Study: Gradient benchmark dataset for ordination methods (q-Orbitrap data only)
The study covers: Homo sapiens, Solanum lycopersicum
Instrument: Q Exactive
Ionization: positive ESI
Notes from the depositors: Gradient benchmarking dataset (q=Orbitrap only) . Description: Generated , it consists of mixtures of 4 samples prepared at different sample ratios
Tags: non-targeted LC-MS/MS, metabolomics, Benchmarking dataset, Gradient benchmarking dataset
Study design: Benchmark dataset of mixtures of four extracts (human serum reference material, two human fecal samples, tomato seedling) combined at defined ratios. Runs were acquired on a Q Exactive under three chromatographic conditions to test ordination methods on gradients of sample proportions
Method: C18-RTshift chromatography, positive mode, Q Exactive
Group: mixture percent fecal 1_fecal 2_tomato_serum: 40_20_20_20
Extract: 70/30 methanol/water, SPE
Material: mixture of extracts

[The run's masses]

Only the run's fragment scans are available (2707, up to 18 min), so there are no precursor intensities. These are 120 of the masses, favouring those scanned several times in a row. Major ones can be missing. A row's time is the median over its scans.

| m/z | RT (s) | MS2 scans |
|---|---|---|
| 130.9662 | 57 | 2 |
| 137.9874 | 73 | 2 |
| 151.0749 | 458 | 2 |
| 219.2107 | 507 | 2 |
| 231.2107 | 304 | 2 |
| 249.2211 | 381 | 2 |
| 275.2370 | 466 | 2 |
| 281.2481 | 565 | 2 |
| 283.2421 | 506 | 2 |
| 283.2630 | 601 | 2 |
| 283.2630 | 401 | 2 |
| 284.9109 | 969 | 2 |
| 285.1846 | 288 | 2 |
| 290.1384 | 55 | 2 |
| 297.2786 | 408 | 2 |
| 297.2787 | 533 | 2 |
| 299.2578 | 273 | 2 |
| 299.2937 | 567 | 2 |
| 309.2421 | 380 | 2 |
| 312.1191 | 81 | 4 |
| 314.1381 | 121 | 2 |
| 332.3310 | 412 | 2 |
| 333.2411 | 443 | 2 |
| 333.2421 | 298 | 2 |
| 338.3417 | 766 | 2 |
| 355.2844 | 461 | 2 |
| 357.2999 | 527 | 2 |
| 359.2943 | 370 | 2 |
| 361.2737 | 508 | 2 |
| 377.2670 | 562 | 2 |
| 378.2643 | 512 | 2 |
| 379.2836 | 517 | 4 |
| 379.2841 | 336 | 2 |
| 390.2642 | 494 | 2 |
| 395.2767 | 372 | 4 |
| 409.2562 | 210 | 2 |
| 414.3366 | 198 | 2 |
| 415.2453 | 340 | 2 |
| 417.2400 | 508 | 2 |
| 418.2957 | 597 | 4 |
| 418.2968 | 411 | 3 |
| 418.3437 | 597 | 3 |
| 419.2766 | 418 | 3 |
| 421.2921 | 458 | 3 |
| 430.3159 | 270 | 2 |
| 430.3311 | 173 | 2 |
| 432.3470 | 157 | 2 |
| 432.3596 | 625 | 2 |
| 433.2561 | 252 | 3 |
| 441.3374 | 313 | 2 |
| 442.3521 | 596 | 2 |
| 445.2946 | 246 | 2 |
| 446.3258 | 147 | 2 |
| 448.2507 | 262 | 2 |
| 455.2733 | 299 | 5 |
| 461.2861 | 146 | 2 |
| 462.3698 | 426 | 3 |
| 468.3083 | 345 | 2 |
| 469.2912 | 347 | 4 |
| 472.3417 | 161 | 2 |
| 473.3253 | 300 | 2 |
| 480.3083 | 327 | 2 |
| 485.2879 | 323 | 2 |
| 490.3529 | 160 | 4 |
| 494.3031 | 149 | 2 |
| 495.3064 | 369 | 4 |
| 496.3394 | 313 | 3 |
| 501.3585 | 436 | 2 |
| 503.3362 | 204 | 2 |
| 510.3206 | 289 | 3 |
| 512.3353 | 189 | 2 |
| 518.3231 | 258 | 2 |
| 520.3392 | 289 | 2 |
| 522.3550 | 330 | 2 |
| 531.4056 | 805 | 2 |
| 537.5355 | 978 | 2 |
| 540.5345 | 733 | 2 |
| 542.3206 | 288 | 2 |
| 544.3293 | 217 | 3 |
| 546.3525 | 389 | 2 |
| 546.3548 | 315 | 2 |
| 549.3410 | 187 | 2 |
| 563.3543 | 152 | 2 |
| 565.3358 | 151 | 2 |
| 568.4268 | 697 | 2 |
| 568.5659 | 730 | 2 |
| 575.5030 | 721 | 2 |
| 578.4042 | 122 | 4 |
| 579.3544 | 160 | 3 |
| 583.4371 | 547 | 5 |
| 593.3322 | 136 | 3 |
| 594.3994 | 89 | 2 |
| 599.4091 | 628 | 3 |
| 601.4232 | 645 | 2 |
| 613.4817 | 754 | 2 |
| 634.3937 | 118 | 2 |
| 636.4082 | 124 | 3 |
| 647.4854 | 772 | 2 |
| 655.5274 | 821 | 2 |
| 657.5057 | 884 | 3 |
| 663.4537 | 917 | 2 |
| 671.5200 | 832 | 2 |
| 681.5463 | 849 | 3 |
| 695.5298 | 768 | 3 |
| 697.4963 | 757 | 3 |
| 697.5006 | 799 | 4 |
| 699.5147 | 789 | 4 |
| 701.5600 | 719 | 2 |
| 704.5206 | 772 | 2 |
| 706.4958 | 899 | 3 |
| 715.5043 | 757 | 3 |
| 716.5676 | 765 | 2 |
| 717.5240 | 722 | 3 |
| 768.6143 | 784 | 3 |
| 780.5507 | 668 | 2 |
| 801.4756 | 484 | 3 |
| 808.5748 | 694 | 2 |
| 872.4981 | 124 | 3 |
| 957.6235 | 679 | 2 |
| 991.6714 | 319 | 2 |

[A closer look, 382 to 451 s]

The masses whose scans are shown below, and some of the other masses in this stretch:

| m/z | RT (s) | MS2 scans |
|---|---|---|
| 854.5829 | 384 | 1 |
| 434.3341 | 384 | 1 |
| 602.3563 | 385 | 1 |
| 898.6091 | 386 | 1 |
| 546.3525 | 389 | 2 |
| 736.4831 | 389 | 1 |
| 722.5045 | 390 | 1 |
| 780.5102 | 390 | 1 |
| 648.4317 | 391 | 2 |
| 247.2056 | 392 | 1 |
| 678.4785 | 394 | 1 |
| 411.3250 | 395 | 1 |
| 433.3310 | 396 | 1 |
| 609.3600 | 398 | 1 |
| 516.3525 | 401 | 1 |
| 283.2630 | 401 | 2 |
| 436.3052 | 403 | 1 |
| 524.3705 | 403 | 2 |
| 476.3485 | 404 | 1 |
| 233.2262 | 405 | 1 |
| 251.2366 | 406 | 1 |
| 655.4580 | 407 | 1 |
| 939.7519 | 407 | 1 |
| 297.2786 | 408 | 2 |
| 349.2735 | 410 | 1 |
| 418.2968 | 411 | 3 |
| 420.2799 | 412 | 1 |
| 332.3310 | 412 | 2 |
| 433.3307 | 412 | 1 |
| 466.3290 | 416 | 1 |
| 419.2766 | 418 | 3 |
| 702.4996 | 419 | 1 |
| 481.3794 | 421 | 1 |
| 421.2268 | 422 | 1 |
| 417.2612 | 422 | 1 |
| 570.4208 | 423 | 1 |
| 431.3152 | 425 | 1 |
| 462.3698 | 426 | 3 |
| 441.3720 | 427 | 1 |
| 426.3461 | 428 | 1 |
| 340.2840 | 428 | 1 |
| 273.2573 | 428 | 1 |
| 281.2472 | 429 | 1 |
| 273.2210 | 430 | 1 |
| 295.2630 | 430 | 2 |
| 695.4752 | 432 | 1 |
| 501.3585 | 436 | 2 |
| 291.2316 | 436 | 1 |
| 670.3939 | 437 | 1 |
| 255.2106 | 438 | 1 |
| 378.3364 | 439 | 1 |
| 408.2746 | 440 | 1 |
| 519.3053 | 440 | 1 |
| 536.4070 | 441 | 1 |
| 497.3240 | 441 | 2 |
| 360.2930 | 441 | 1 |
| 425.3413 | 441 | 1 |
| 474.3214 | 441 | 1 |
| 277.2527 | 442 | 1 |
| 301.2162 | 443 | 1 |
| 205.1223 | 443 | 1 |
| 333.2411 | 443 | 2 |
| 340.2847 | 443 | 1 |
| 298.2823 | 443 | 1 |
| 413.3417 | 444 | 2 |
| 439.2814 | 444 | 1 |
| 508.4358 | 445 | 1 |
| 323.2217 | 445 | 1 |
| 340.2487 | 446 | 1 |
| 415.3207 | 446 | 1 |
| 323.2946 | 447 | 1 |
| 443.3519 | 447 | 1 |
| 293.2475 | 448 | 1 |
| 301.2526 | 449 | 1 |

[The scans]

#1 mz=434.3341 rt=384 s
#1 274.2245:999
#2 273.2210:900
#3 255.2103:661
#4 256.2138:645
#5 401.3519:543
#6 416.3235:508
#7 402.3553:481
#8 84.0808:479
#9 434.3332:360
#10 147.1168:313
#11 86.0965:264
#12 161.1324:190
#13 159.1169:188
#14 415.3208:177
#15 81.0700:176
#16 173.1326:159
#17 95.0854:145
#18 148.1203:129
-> Neutral losses: H2O to 416.3235. By mass alone: 161.1324 C12H17+, 159.1169 C12H15+, 147.1168 C11H15+, 86.0965 C5H12N+, 84.0808 C5H10N+.

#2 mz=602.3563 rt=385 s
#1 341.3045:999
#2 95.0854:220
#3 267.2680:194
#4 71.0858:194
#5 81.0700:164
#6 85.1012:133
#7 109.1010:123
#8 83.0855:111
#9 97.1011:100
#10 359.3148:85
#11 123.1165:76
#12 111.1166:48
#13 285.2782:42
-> Assigned product ions: 341.3045 C21H41O3+, 267.2680 C18H35O+, 95.0854 C7H11+, 85.1012 C6H13+, 81.0700 C6H9+, 71.0858 C5H11+. Likely the lipid SQMG 18:0 (C27H52O11S, [M+NH4]+). (p = 0.85)

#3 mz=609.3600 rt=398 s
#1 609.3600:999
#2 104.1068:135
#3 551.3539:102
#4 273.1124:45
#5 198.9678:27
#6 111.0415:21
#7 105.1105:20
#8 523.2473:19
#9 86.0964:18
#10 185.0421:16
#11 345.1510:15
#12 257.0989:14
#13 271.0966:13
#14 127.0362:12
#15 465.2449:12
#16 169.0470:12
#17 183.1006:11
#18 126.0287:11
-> By mass alone: 104.1068 C5H14NO+, 86.0964 C5H12N+.

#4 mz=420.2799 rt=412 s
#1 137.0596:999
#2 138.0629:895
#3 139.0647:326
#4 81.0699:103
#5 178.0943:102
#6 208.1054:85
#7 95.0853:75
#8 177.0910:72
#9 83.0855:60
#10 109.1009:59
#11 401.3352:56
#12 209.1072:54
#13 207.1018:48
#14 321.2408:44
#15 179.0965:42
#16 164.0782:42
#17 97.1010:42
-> By mass alone: 137.0596 C8H9O2+, 109.1009 C8H13+, 95.0853 C7H11+, 83.0855 C6H11+, 81.0699 C6H9+.

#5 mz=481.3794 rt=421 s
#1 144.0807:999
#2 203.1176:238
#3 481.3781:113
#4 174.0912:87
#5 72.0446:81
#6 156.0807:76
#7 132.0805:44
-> Assigned ions: 203.1176 C12H15N2O+, 174.0912 C11H12NO+, 156.0807 C11H10N+, 144.0807 C10H10N+, 132.0805 C9H10N+, 72.0446 C3H6NO+. Ion C31H49N2O2+, likely [M+H]+ of C31H48N2O2; structure open. (p = 0.86)

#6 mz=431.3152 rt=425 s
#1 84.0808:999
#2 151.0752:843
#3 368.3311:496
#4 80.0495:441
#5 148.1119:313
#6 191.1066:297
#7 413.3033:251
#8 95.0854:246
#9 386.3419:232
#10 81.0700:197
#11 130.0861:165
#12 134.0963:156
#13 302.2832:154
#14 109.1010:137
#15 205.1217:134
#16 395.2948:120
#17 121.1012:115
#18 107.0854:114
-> Neutral losses: H2O to 413.3033, 2 H2O to 395.2948. By mass alone: 148.1119 C10H14N+, 95.0854 C7H11+, 84.0808 C5H10N+, 81.0700 C6H9+, 80.0495 C5H6N+.

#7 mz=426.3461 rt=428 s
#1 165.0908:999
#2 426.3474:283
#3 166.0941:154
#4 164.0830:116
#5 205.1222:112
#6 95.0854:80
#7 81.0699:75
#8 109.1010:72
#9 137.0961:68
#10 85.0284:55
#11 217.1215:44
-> By mass alone: 137.0961 C9H13O+, 109.1010 C8H13+, 95.0854 C7H11+, 85.0284 C4H5O2+, 81.0699 C6H9+.

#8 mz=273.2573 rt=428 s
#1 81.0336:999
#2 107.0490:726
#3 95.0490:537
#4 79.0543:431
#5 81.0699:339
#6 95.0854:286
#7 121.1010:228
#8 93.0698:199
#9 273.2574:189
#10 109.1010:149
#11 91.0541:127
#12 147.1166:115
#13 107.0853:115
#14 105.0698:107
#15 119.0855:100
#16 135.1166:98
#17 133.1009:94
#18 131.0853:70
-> Fragments: 95.0854 C7H11+, 81.0699 C6H9+, 79.0543 C6H7+. The ion is C20H33+.

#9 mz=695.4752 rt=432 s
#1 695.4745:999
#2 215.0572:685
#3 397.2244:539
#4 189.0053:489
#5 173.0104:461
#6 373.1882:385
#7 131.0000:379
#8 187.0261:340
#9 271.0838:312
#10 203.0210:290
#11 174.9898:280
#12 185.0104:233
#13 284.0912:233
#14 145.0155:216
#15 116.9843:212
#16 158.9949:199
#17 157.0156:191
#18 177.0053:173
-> Formula candidates: C38H68N2O7P+, score 0.14.

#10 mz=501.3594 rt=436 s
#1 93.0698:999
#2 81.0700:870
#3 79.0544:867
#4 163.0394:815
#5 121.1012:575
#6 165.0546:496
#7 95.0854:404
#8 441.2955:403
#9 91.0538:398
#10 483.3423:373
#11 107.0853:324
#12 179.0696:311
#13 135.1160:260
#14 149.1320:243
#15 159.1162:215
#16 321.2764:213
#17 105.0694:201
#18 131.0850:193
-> By mass alone: 95.0854 C7H11+, 93.0698 C7H9+, 91.0538 C7H7+, 81.0700 C6H9+, 79.0544 C6H7+. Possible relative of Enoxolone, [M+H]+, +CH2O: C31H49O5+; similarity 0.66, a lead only.

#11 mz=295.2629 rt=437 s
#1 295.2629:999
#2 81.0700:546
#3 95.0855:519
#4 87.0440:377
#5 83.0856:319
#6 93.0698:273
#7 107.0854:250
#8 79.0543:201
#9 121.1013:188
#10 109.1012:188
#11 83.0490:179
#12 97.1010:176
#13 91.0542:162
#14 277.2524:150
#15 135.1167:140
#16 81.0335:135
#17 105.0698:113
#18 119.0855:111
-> Fragments: 95.0855 C7H11+, 87.0440 C4H7O2+, 81.0700 C6H9+. The ion is C19H35O2+. (p = 0.99)

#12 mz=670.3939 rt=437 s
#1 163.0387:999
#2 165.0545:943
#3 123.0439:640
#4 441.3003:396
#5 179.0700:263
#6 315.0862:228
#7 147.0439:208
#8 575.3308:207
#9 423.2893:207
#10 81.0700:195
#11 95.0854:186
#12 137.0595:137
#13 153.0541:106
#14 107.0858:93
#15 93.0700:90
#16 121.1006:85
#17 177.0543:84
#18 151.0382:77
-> Formula candidates: C38H56NO9+, score 0.51. If right, neutral C38H55NO9, [M+H]+. Under C38H56NO9+: assigned ions: 165.0545 C9H9O3+, 163.0387 C9H7O3+.

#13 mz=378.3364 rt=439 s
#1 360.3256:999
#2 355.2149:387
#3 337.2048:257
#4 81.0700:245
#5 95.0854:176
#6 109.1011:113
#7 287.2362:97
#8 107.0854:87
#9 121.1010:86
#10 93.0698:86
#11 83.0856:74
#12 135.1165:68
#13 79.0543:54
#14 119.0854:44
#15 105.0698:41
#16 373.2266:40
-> Neutral losses: H2O to 360.3256. Fragment formulas: 360.3256 C24H42NO+, 81.0700 C6H9+. Tentatively the lipid FA 20:3;O amide of isobutylamine (C24H43NO2, [M+H]+). (p = 0.61)

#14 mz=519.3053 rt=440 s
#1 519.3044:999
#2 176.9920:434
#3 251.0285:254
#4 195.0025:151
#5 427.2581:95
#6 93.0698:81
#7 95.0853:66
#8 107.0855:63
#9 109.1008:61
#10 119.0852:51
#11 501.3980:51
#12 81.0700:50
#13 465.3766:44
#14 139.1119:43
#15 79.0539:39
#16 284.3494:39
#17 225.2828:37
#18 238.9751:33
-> Assigned product ions: 427.2581 C21H41NaO5P+, 251.0285 C6H13NaO7P+, 195.0025 C3H9NaO6P+, 176.9920 C3H7NaO5P+, 95.0853 C7H11+, 93.0698 C7H9+. Ion C24H49NaO8P+, likely [M+Na]+ of C24H49O8P; structure open. (p = 0.93)

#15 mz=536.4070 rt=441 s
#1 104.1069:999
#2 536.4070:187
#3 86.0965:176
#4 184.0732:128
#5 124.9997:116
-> Fragment formulas: 184.0732 C5H15NO4P+, 104.1069 C5H14NO+, 86.0965 C5H12N+. Likely the lipid LPC O-20:1 (C28H58NO6P, [M+H]+). (p = 0.87)

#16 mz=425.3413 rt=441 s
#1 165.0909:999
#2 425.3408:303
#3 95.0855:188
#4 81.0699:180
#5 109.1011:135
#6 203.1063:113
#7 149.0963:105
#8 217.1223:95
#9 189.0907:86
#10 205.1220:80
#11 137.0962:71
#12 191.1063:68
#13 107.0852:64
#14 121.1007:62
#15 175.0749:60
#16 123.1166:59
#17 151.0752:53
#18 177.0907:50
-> Assigned ions: 203.1063 C13H15O2+, 165.0909 C10H13O2+, 149.0963 C10H13O+, 109.1011 C8H13+, 95.0855 C7H11+, 81.0699 C6H9+. Ion C29H45O2+, likely [M+H]+ of C29H44O2; structure open. (p = 0.92). Class: Prenol lipids.
Candidates for C29H44O2 [M+H]+, with the chance of each: alpha-Tocotrienol, CC(C)=CCCC(C)=CCCC(C)=CCCC1(C)CCc2c(C)c(O)c(C)c(C)c2O1, p=0.55; C=CC(=C(C)CCC=C(C)CCCC(C)C)C1(C)CCc2c(C)c(O)c(C)c(C)c2O1, p=0.03; none of these, p=0.42

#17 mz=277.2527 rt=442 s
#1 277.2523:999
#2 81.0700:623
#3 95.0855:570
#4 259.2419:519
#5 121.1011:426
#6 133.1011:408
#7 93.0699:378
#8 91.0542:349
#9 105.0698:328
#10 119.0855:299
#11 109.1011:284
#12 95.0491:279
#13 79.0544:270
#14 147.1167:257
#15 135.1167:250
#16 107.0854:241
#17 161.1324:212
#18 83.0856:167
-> Peaks explained: 259.2419 C19H31+, 105.0698 C8H9+, 95.0855 C7H11+, 93.0699 C7H9+, 91.0542 C7H7+, 81.0700 C6H9+. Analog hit: FA 18:2 | [M+H-H2O]+ | delta +14.0157 | +CH2. (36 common, 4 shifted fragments) Ion formula C19H33O+. Likely change: one more CH2 (methylated form or homolog). The link is tentative.

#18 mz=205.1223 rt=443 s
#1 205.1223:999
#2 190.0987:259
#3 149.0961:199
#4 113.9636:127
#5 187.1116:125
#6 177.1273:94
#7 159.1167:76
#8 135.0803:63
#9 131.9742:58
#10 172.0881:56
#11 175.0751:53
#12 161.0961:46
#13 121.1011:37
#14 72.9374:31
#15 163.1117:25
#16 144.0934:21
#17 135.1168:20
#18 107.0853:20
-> Assigned ions: 187.1116 C13H15O+, 149.0961 C10H13O+. Ion C13H17O2+, likely [M+H]+ of C13H16O2; structure open. (p = 0.97).
Candidates for C13H16O2 [M+H]+, with the chance of each: 2,5,7,8-tetramethyl-2H-chromen-6-ol, Cc1c(C)c2c(c(C)c1O)C=CC(C)O2, p=0.26; 2,2,3,5,6-pentamethyl-1-benzofuran-4-one, CC1=C(C)C(=O)C2=C(C)C(C)(C)OC2=C1, p=0.04; none of these, p=0.70

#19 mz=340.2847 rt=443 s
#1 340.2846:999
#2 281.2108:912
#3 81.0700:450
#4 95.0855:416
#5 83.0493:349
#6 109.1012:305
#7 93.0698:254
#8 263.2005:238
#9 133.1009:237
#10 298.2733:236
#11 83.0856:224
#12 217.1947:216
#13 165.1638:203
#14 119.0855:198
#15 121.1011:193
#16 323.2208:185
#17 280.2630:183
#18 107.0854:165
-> Assigned product ions: 281.2108 C17H29O3+, 95.0855 C7H11+, 81.0700 C6H9+. The ion is C20H38NO3+. (p = 1.00)

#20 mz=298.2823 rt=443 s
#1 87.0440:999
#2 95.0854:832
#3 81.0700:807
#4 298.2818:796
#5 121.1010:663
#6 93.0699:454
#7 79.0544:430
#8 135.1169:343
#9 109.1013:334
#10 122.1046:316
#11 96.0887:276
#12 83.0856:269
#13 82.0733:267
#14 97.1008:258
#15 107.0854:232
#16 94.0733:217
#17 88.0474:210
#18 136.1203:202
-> Ion formula probably C19H37O2+. What was isolated is the M+1 isotope of that ion. (p = 0.85)

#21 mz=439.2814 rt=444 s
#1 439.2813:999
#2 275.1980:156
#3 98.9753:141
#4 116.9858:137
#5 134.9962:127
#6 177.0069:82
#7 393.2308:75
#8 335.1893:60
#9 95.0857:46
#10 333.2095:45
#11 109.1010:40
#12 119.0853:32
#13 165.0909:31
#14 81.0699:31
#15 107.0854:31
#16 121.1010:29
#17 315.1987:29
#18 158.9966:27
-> By mass alone: 165.0909 C10H13O2+, 119.0853 C9H11+, 109.1010 C8H13+, 95.0857 C7H11+, 81.0699 C6H9+.

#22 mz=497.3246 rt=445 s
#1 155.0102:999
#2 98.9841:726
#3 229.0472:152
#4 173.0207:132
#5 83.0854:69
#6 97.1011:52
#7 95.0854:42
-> Elutes with scan 14, and together they fit one molecule, C24H49O8P, as [M+Na]+ there and [M+H]+ here. Fragments: 155.0102 C3H8O5P+, 98.9841 H4O4P+. [M+H]+ of LPG O-18:1, C24H49O8P. (p = 0.94)

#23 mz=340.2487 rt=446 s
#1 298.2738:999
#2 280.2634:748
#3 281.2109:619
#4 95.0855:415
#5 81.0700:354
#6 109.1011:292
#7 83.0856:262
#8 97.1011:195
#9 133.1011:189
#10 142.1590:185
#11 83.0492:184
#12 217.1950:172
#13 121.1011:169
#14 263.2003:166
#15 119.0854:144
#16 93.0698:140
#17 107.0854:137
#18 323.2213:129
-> Neutral losses: NH3 to 323.2213. Ion formula probably C19H34NO4+. This ion alone may not settle the call. (p = 0.54)

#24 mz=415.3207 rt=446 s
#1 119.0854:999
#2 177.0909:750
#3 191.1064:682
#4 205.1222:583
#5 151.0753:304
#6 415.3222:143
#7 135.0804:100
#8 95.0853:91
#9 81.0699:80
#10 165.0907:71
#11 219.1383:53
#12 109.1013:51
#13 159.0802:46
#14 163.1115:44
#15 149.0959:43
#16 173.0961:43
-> Fragments: 191.1064 C12H15O2+, 177.0909 C11H13O2+, 119.0854 C9H11+. The ion is C27H43O3+. (p = 0.97)

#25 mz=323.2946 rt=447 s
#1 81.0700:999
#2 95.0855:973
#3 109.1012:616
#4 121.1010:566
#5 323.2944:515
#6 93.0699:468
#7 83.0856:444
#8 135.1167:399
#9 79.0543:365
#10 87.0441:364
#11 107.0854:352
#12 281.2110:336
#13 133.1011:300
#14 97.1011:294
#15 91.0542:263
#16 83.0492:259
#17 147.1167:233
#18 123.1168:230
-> Fragment formulas: 109.1012 C8H13+, 95.0855 C7H11+, 93.0699 C7H9+, 81.0700 C6H9+. Level 3: related to FA 20:2, with +CH2 (+14.0157 Da). 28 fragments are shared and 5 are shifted. Ion C21H39O2+, neutral C21H38O2. Most simply one more CH2 (methylated form or homolog), position undetermined. Treat the relationship as a lead only.

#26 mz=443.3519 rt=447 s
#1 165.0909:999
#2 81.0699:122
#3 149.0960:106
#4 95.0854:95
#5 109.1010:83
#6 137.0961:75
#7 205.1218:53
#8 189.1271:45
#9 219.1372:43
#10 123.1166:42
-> Assigned product ions: 165.0909 C10H13O2+, 149.0960 C10H13O+, 137.0961 C9H13O+, 109.1010 C8H13+, 95.0854 C7H11+, 81.0699 C6H9+. The ion is C29H47O3+. (p = 1.00) Class: Prenol lipids.

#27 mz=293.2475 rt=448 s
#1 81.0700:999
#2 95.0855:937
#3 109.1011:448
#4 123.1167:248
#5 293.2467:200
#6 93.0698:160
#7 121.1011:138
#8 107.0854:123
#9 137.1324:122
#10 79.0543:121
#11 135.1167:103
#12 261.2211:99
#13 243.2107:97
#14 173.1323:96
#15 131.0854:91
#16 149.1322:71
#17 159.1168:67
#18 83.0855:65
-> Fragments: 109.1011 C8H13+, 95.0855 C7H11+, 81.0700 C6H9+. Ion C19H33O2+, likely [M+H]+ of C19H32O2; structure open. (p = 0.93) Class: Fatty Acyls.

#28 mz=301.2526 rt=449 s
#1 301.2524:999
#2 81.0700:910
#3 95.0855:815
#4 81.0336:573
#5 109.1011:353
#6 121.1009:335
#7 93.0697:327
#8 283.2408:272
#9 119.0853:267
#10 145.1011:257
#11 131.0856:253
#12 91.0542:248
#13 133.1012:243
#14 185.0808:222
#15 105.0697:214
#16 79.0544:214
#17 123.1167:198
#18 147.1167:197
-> Assigned ions: 95.0855 C7H11+, 81.0700 C6H9+, 81.0336 C5H5O+. The ion is C21H33O+. (p = 0.99)

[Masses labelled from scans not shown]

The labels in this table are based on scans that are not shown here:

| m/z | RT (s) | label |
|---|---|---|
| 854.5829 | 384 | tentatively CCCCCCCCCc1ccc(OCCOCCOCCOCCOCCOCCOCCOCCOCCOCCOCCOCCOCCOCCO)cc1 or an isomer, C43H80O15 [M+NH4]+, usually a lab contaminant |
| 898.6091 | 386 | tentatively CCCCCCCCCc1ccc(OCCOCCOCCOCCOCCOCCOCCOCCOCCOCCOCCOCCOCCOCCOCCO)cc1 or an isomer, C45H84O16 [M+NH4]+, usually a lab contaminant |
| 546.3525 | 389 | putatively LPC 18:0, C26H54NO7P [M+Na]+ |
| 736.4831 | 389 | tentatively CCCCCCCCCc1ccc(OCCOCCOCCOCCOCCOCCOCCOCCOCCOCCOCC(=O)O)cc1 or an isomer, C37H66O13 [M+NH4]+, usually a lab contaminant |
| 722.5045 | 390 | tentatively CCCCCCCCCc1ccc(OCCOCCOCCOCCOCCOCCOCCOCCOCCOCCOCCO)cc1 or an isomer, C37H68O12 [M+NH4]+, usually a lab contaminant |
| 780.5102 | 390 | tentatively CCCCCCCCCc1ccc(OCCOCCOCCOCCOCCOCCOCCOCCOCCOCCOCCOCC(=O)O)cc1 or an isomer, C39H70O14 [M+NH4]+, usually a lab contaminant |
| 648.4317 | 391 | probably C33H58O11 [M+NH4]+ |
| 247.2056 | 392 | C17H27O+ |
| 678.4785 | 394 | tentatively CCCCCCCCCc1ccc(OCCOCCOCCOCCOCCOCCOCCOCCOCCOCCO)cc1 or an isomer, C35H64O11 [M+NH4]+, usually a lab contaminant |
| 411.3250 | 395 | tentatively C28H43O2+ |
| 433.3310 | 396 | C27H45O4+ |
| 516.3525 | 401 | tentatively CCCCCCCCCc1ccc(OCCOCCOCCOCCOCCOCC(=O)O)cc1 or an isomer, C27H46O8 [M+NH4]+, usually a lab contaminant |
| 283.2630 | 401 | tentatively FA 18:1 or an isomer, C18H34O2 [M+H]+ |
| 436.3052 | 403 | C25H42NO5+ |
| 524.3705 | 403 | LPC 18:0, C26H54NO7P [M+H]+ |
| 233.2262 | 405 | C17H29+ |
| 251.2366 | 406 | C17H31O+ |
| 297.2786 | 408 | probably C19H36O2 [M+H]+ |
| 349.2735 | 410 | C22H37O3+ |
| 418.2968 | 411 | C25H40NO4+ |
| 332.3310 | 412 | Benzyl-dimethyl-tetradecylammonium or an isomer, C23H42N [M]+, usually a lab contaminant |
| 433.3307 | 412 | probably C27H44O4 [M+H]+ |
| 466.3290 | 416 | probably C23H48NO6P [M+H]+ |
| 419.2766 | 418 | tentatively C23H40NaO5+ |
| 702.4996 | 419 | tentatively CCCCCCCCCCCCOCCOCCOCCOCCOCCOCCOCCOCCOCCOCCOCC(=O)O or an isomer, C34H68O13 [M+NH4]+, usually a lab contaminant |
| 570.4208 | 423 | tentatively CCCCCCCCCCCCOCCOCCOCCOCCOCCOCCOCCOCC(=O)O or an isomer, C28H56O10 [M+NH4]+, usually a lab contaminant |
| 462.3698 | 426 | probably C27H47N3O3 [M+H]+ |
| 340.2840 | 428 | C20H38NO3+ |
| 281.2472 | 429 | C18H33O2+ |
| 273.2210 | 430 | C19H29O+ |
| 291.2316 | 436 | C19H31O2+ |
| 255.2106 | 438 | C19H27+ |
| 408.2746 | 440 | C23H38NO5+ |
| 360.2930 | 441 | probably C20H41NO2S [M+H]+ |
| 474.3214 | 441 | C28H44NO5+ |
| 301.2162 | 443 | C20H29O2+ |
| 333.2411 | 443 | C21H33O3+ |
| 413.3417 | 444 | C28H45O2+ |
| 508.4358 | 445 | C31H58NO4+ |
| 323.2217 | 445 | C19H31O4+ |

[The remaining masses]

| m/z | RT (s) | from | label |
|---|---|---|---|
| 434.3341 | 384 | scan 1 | unassigned |
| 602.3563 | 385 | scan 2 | likely SQMG 18:0, C27H52O11S [M+NH4]+ |
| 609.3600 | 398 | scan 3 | unassigned |
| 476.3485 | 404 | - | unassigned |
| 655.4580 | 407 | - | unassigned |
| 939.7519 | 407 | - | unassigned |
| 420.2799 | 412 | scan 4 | unassigned |
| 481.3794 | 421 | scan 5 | probably C31H48N2O2 [M+H]+ |
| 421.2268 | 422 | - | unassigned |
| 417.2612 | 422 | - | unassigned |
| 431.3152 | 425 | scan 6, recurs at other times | unassigned (perhaps background, or a peak's tail) |
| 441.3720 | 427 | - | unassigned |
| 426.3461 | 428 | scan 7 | unassigned |
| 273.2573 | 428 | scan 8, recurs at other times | probably C20H33+ (perhaps background, or a peak's tail) |
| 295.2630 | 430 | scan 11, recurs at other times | C19H35O2+ (perhaps background, or a peak's tail) |
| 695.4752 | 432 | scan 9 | unassigned |
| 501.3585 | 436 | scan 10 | unassigned |
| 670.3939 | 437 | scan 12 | unassigned |
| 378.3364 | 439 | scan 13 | tentatively FA 20:3;O amide of isobutylamine, C24H43NO2 [M+H]+ |
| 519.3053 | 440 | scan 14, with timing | probably [M+Na]+ of the molecule that gives 497.3240 (LPG O-18:1) |
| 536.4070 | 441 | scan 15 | likely LPC O-20:1, C28H58NO6P [M+H]+ |
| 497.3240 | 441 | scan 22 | LPG O-18:1, C24H49O8P [M+H]+ |
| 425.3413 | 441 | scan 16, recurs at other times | probably C29H44O2 [M+H]+ (perhaps background, or a peak's tail) |
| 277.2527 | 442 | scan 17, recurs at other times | C19H33O+ (perhaps background, or a peak's tail) |
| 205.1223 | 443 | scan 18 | probably C13H16O2 [M+H]+ |
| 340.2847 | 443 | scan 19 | C20H38NO3+ |
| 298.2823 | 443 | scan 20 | perhaps an isotope peak of C19H37O2+ |
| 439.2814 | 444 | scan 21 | unassigned |
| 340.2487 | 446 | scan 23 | tentatively C19H34NO4+ |
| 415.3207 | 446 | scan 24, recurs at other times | C27H43O3+ (perhaps background, or a peak's tail) |
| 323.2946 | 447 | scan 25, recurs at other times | C21H39O2+ (perhaps background, or a peak's tail) |
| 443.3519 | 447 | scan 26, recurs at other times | C29H47O3+ (perhaps background, or a peak's tail) |
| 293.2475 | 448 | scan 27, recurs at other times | probably C19H32O2 [M+H]+ (perhaps background, or a peak's tail) |
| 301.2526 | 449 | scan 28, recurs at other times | C21H33O+ (perhaps background, or a peak's tail) |

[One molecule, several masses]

- At 441 s, 2 masses probably come from one molecule, LPG O-18:1 (C24H49O8P): 497.3240 [M+H]+ and 519.3053 [M+Na]+.